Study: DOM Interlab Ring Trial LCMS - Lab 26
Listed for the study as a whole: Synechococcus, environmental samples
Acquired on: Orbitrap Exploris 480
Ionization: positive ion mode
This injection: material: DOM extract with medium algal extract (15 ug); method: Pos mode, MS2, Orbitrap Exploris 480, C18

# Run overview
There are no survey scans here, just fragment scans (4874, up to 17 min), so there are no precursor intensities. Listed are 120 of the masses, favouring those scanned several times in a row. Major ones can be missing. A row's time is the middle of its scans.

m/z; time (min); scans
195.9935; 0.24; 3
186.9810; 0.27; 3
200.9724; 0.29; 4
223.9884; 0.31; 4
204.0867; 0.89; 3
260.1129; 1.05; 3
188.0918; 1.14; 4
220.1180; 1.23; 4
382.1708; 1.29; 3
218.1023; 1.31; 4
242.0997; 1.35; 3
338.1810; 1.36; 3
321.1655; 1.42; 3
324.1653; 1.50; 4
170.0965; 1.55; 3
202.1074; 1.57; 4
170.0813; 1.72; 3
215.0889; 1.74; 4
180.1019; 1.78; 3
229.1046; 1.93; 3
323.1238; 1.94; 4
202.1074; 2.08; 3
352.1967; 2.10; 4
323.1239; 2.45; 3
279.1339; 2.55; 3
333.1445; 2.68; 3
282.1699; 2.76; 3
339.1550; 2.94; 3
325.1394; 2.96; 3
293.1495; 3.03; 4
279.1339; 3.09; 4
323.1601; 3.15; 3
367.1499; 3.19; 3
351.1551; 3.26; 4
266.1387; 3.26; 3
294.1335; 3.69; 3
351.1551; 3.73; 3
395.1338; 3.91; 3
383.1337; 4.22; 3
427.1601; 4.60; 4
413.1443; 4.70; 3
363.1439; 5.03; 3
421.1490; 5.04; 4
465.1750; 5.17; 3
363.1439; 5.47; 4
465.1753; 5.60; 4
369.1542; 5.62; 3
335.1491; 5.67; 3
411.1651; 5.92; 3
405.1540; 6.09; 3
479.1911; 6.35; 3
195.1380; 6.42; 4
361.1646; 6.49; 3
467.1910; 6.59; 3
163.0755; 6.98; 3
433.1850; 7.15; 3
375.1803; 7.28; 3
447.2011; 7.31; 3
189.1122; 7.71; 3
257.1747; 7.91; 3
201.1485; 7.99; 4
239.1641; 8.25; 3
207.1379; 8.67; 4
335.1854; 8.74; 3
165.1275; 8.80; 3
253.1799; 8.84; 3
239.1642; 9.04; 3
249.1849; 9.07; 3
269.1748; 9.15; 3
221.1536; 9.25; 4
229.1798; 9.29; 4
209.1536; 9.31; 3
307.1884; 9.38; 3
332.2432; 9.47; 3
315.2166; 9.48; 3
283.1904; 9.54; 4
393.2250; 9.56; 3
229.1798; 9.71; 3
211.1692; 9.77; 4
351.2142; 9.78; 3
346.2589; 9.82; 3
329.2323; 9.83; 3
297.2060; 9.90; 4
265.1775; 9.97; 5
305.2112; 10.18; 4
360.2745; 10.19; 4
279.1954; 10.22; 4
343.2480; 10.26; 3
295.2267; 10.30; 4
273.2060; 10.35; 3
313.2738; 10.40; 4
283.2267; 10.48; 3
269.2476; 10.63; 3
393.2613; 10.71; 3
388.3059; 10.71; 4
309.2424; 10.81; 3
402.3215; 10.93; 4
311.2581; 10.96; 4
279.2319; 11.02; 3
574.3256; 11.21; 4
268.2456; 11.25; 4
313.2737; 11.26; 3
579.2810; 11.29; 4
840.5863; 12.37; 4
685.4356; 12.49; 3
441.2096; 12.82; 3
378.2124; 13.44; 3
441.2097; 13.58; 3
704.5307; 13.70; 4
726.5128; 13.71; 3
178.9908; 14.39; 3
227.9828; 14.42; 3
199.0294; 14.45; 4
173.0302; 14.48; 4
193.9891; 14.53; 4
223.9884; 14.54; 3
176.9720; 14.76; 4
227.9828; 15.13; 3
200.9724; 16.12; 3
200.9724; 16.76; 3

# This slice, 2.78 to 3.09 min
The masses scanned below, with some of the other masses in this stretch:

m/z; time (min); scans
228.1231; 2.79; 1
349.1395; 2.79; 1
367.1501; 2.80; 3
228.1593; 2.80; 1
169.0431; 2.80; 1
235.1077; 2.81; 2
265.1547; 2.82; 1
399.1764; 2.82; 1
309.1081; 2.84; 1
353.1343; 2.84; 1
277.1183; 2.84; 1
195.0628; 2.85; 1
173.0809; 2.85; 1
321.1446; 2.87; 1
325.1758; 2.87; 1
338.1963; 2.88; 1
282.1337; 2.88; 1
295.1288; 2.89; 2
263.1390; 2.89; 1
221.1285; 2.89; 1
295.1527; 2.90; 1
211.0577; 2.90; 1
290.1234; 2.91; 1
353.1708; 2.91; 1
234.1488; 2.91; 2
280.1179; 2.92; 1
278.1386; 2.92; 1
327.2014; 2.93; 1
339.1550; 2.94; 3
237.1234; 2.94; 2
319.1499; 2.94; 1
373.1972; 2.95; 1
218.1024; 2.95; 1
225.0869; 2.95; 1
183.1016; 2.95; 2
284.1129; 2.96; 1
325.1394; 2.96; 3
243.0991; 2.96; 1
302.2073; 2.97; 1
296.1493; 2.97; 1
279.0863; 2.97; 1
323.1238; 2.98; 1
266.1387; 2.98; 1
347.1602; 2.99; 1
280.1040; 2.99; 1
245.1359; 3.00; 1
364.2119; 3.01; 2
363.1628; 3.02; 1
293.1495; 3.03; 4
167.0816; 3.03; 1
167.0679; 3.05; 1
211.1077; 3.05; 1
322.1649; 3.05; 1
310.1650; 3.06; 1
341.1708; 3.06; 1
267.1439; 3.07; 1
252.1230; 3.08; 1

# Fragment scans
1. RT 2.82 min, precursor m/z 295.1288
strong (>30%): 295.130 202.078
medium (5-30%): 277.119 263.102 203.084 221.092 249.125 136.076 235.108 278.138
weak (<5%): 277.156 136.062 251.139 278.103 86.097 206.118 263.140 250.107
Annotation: Ion C14H19N2O5+, likely [M+H]+ of C14H18N2O5; structure open.

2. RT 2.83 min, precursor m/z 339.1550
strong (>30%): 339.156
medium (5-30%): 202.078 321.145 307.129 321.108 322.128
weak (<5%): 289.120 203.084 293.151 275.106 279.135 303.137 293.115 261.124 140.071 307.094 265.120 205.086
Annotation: The ion is C16H23N2O6+. This ion alone may not settle the call.

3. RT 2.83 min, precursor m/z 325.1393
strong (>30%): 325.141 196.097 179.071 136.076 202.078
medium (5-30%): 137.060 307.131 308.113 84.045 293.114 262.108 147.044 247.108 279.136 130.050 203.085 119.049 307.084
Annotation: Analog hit: Glutamyltyrosine | NC(CCC(=O)NC(Cc1ccc(O)cc1)C(=O)O)C(=O)O | [M+H]+ | delta +14.0157 | +CH2. That gives C15H20N2O6 ([M+H]+). Treat the relationship as a lead only.
Peak assignments: 325.141 precursor; 308.113 C15H18NO6+ (NH3 lost); 262.108 C14H16NO4+ (CH5NO2 lost); 196.097 C10H14NO3+; 179.071 C10H11O3+; 147.044 C9H7O2+; 137.060 C8H9O2+; 136.076 C8H10NO+; 130.050 C5H8NO3+; 119.049 C8H7O+; 84.045 C4H6NO+

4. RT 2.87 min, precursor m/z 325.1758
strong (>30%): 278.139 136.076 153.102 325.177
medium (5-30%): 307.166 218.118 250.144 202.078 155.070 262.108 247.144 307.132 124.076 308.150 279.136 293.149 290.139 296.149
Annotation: The ion is C16H25N2O5+. (p = 0.98).
Peak assignments: 325.177 precursor; 308.150 C16H22NO5+ (NH3 lost); 307.166 C16H23N2O4+ (H2O lost); 296.149 C15H22NO5+ (CH3N lost); 293.149 C15H21N2O4+ (CH4O lost); 290.139 C16H20NO4+ (H2O + NH3 lost); 278.139 C15H20NO4+ (CH5NO lost); 262.108 C14H16NO4+; 250.144 C14H20NO3+ (C2H5NO2 lost); 247.144 C14H19N2O2+ (C2H6O3 lost); 218.118 C13H16NO2+; 155.070 C8H11O3+; 153.102 C8H13N2O+; 136.076 C8H10NO+; 124.076 C7H10NO+

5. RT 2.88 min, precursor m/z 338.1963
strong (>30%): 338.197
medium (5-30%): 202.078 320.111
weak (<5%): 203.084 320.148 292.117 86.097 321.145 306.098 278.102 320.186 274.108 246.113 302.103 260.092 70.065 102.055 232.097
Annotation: Tentative composition C18H28NO5+. The call may need more than this one scan.

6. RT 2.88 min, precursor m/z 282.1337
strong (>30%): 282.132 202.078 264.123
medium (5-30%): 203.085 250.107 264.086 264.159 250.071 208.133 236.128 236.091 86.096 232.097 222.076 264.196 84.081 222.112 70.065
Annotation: Ion C14H20NO5+, likely [M+H]+ of C14H19NO5; structure open.

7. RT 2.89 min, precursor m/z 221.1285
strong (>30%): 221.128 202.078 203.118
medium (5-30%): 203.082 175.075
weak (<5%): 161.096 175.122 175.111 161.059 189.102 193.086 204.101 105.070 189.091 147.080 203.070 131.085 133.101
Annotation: Ion C12H17N2O2+, likely [M+H]+ of C12H16N2O2; structure open.

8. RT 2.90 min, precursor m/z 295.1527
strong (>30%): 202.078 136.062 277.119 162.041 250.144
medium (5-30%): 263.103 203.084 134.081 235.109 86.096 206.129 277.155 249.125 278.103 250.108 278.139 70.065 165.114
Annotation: Small ions: 165.114 C8H13N4+, 162.041 C6H4N5O+, 136.062 C5H6N5+, 134.081 C5H12NO3+, 86.096 C5H12N+, 70.065 C4H8N+. Possible markers: 136.062 (protonated adenine). No formula scored well. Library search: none.

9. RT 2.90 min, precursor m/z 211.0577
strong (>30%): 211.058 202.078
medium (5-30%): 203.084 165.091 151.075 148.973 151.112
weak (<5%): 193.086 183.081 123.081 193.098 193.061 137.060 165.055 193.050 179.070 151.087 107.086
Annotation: No formula scored well. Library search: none.

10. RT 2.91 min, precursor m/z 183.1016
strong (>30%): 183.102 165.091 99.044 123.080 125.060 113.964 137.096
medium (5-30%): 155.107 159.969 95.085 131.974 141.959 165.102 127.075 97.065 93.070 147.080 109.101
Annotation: The ion is C10H15O3+. (p = 1.00).
Peak assignments: 183.102 precursor; 165.091 C10H13O2+ (H2O lost); 155.107 C9H15O2+ (CO lost); 147.080 C10H11O+ (2 H2O lost); 137.096 C9H13O+ (CH2O2 lost); 127.075 C7H11O2+ (C3H4O lost); 125.060 C7H9O2+ (C3H6O lost); 123.080 C8H11O+ (C2H4O2 lost); 109.101 C8H13+ (C2H2O3 lost); 99.044 C5H7O2+ (C5H8O lost); 97.065 C6H9O+ (C4H6O2 lost); 95.085 C7H11+ (C3H4O3 lost); 93.070 C7H9+ (C3H6O3 lost)

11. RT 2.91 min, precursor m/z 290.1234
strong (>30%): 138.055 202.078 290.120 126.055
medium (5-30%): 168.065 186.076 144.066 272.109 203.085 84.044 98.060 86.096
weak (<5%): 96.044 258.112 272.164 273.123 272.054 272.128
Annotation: The ion is C12H20NO7+. (p = 1.00).
Chance of each structure for C12H19NO7 [M+H]+: C=C(C)C(=O)OC1OC(CO)C(O)C(O)C1NC(C)=O, p=0.13; CC(=O)N(C(=O)C1CC1)C1C(O)OC(CO)C(O)C1O (in silico), p=0.04; C=C(C)C(=O)OCC1OC(O)C(NC(C)=O)C(O)C1O, p=0.03; none of these, p=0.80
Peak assignments: 290.120 precursor; 186.076 C8H12NO4+; 168.065 C8H10NO3+; 144.066 C6H10NO3+; 138.055 C7H8NO2+; 126.055 C6H8NO2+; 98.060 C5H8NO+; 96.044 C5H6NO+; 86.096 C5H12N+; 84.044 C4H6NO+

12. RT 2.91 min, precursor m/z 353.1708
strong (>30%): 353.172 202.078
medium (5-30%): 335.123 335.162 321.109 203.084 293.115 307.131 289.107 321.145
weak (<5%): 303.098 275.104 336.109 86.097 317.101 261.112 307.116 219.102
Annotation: Likely calcium adduct ion: CaC11H29N4O6+. (p = 0.61)

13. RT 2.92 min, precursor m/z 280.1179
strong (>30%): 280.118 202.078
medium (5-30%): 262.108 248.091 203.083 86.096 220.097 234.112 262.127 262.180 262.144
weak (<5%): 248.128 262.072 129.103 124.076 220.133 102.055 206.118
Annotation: Tentative composition C14H18NO5+.

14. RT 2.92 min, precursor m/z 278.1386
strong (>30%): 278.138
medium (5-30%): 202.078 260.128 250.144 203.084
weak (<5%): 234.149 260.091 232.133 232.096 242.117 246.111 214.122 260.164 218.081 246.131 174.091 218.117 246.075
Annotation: Tentative composition C15H20NO4+.

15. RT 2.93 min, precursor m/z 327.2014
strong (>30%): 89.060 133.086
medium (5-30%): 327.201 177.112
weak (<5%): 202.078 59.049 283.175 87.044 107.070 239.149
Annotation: Best structure, with high confidence: heptaethylene glycol, OCCOCCOCCOCCOCCOCCOCCO (C14H30O8, [M+H]+). (p = 0.98). Class: Organooxygen compounds.
Chance of each structure for C14H30O8 [M+H]+: heptaethylene glycol, OCCOCCOCCOCCOCCOCCOCCO, p=0.98; none of these, p=0.02
Peak assignments: 327.201 precursor; 177.112 C8H17O4+ from *CCOCCOCCOCCO; 133.086 C6H13O3+ from *CCOCCOCCO; 89.060 C4H9O2+ from *CCOCCO

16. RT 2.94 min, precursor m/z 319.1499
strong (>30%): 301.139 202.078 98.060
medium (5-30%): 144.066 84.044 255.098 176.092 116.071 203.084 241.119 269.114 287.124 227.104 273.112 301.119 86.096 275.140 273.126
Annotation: Mass differences fit H2O to 301.139, CH4O to 287.124, C8H13NO5 to 116.071. Small ions: 144.066 C6H10NO3+, 116.071 C5H10NO2+, 98.060 C5H8NO+, 86.096 C5H12N+, 84.044 C4H6NO+. Possible markers: 84.044 (glutamate or glutamine fragment). No formula scored well. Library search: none.

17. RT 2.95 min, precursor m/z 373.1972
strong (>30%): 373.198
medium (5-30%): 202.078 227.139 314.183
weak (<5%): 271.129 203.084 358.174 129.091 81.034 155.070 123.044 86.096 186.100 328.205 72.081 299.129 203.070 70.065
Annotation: Mass differences fit C6H10O4 to 227.139. Small ions: 155.070 C8H11O3+, 129.091 C7H13O2+, 123.044 C7H7O2+, 86.096 C5H12N+, 81.034 C5H5O+, 72.081 C4H10N+, 70.065 C4H8N+. No formula scored well. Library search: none.

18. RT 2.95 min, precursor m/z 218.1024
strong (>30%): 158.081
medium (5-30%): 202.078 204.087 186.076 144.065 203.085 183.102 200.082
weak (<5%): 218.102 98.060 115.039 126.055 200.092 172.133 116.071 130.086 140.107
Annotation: The ion is C9H16NO5+. (p = 1.00). Class: Carboxylic acids and derivatives.
Peak assignments: 218.102 precursor; 204.087 C8H14NO5+ (CH2 lost); 186.076 C8H12NO4+ (CH4O lost); 158.081 C7H12NO3+ (C2H4O2 lost); 144.065 C6H10NO3+ (C3H6O2 lost); 98.060 C5H8NO+

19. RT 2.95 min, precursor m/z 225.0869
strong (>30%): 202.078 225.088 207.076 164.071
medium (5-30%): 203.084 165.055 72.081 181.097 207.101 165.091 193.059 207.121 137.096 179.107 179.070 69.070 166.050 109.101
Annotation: Tentative composition C10H13N2O4+. The call may need more than this one scan.

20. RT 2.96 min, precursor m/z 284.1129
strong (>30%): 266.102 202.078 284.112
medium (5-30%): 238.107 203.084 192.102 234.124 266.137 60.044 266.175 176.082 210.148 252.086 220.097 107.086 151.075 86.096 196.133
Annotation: Ion C13H18NO6+, likely [M+H]+ of C13H17NO6; structure open.

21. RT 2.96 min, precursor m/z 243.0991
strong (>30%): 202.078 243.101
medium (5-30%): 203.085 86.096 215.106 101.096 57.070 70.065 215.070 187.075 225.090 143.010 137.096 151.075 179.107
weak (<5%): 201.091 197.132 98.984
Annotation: Small ions: 151.075 C9H11O2+, 137.096 C9H13O+, 101.096 C6H13O+, 86.096 C5H12N+, 70.065 C4H8N+, 57.070 C4H9+. No formula scored well. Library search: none.

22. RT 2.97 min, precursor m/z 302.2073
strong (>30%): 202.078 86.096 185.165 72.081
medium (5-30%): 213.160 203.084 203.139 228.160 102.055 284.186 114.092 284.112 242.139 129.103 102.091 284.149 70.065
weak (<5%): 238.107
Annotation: Tentative composition C14H28N3O4+. (p = 0.63).
Chance of each structure for C14H27N3O4 [M+H]+: Val-Leu-Ala, CC(C)CC(NC(=O)C(N)C(C)C)C(=O)NC(C)C(=O)O, p=0.10; Leu-Val-Ala, CC(C)CC(N)C(=O)NC(C(=O)NC(C)C(=O)O)C(C)C, p=0.10; Ile-Val-Ala, CCC(C)C(N)C(=O)NC(C(=O)NC(C)C(=O)O)C(C)C, p=0.08; Leu-Ala-Val, CC(C)CC(N)C(=O)NC(C)C(=O)NC(C(=O)O)C(C)C, p=0.07; Val-Ile-Ala, CCC(C)C(NC(=O)C(N)C(C)C)C(=O)NC(C)C(=O)O, p=0.07; none of these, p=0.58
Peak assignments: 242.139 C12H20NO4+ (C2H8N2 lost); 228.160 C12H22NO3+ (C2H6N2O lost); 213.160 C11H21N2O2+ (C3H7NO2 lost); 203.139 C9H19N2O3+ (C5H9NO lost); 185.165 C10H21N2O+; 129.103 C6H13N2O+; 114.092 C6H12NO+; 102.091 C5H12NO+; 102.055 C4H8NO2+; 86.096 C5H12N+; 72.081 C4H10N+; 70.065 C4H8N+

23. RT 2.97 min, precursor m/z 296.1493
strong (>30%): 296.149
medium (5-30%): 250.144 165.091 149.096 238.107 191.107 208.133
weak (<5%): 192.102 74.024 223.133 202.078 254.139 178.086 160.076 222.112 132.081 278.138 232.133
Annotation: Ion C15H22NO5+, likely [M+H]+ of C15H21NO5; structure open. (p = 0.88).
Peak assignments: 296.149 precursor; 278.138 C15H20NO4+ (H2O lost); 254.139 C13H20NO4+ (C2H2O lost); 250.144 C14H20NO3+ (CH2O2 lost); 238.107 C12H16NO4+ (C3H6O lost); 232.133 C14H18NO2+ (CH2O2 + H2O lost); 223.133 C13H19O3+ (C2H3NO2 lost); 222.112 C12H16NO3+ (C3H6O2 lost); 208.133 C12H18NO2+ (C3H4O3 lost); 192.102 C11H14NO2+; 191.107 C12H15O2+; 178.086 C10H12NO2+; 165.091 C10H13O2+; 160.076 C10H10NO+; 149.096 C10H13O+; 132.081 C9H10N+; 74.024 C2H4NO2+

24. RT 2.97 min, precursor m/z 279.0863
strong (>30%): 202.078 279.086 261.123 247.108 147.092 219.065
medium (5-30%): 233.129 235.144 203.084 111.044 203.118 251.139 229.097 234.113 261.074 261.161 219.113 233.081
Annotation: Mass differences fit CH2O2 to 233.081, C2H4O2 to 219.065. Small ions: 147.092 C9H11N2+, 111.044 C6H7O2+. No formula scored well. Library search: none.

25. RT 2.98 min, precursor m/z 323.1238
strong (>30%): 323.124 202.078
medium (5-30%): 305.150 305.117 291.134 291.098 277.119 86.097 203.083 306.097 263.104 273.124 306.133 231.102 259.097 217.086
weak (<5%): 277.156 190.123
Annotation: Tentative composition C15H19N2O6+. A better scan would help confirm this.

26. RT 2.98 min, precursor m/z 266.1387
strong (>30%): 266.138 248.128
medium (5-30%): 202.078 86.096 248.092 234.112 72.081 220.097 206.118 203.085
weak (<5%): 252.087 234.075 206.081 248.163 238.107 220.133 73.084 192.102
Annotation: The ion is C14H20NO4+. (p = 1.00).
Peak assignments: 266.138 precursor; 248.128 C14H18NO3+ (H2O lost); 234.112 C13H16NO3+ (CH4O lost); 220.097 C12H14NO3+ (C2H6O lost); 206.118 C12H16NO2+ (C2H4O2 lost); 206.081 C11H12NO3+ (C3H8O lost); 86.096 C5H12N+; 72.081 C4H10N+

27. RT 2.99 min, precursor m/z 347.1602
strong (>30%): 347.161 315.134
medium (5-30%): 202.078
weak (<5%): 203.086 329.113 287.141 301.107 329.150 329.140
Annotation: Ion C18H23N2O5+, likely [M+H]+ of C18H22N2O5; structure open. (p = 0.88).
Peak assignments: 347.161 precursor; 315.134 C17H19N2O4+ (CH4O lost)

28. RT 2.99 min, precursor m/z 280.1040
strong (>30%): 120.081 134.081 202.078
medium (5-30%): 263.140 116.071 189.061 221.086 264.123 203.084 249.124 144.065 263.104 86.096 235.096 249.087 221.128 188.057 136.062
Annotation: Tentative composition C11H14N5O4+. (p = 0.58).
Peak assignments: 189.061 C5H9N4O4+ (C6H5N lost); 188.057 C8H6N5O+ (C3H8O3 lost); 144.065 C6H10NO3+; 136.062 C5H6N5+; 120.081 C8H10N+; 116.071 C5H10NO2+

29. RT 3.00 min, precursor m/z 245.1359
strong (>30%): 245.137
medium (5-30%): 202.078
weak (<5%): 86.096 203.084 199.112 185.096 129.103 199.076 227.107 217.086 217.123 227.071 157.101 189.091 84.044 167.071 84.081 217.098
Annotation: Small ions: 157.101 C12H13+, 129.103 C6H13N2O+, 86.096 C5H12N+, 84.081 C5H10N+, 84.044 C4H6NO+. Possible markers: 86.096 (leucine or isoleucine immonium). No formula scored well. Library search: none.

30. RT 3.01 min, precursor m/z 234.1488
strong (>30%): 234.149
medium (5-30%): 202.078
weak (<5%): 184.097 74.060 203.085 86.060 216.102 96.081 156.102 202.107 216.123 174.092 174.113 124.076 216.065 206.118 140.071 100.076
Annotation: The ion is C14H20NO2+. Possibly formed in the source.

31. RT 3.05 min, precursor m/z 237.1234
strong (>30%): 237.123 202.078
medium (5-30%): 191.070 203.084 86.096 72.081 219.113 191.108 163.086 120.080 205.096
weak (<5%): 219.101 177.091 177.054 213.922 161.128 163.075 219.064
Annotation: Ion C12H17N2O3+, likely [M+H]+ of C12H16N2O3; structure open.

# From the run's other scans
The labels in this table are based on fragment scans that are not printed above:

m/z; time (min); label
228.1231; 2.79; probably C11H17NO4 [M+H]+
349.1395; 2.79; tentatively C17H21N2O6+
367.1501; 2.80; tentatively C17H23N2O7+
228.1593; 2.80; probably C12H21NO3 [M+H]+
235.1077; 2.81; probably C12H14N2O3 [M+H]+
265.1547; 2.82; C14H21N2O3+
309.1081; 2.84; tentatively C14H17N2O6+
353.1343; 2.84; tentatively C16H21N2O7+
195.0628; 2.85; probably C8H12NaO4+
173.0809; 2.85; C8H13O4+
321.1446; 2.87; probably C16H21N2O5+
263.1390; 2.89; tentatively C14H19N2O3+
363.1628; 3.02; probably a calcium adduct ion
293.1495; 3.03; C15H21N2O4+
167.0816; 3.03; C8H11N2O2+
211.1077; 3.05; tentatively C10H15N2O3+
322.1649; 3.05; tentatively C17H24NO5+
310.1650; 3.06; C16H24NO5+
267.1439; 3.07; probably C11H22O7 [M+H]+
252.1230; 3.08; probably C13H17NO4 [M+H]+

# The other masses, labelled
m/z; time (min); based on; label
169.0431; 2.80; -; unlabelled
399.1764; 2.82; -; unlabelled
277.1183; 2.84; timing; probably [M+H-H2O]+ of the molecule that gives 295.1288 (C14H18N2O5)
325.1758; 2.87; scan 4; C16H25N2O5+
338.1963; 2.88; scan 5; tentatively C18H28NO5+
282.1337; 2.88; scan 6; probably C14H19NO5 [M+H]+
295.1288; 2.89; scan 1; probably C14H18N2O5 [M+H]+
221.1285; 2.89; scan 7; probably C12H16N2O2 [M+H]+
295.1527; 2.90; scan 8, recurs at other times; unlabelled (perhaps background, or a peak's tail)
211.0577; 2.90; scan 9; unlabelled
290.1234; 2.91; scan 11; C12H20NO7+
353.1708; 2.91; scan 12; probably a calcium adduct ion
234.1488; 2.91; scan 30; probably C14H20NO2+
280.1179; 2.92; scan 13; tentatively C14H18NO5+
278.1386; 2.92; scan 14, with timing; probably [M+H-H2O]+ of the molecule that gives 296.1493 (C15H21NO5)
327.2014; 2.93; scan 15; heptaethylene glycol, C14H30O8 [M+H]+, usually a lab contaminant
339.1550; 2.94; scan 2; probably C16H23N2O6+
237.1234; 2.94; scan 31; probably C12H16N2O3 [M+H]+
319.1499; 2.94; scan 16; unlabelled
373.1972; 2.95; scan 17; unlabelled
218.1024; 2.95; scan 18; C9H16NO5+
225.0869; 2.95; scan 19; tentatively C10H13N2O4+
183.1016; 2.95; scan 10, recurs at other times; C10H15O3+ (perhaps background, or a peak's tail)
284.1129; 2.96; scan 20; probably C13H17NO6 [M+H]+
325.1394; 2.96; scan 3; probably C15H20N2O6 [M+H]+
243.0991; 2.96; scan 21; unlabelled
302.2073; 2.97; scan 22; tentatively C14H28N3O4+
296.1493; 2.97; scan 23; probably C15H21NO5 [M+H]+
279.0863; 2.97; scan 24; unlabelled
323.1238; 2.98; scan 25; tentatively C15H19N2O6+
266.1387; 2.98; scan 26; C14H20NO4+
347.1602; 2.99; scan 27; probably C18H22N2O5 [M+H]+
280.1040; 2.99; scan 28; tentatively C11H14N5O4+
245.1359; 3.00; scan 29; unlabelled
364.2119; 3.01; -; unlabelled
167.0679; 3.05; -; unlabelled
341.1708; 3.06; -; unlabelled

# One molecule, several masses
- At 2.89 min, 2 masses probably come from one molecule, C14H18N2O5: 295.1288 [M+H]+ and 277.1183 [M+H-H2O]+.
- At 2.97 min, 2 masses probably come from one molecule, C15H21NO5: 296.1493 [M+H]+ and 278.1386 [M+H-H2O]+.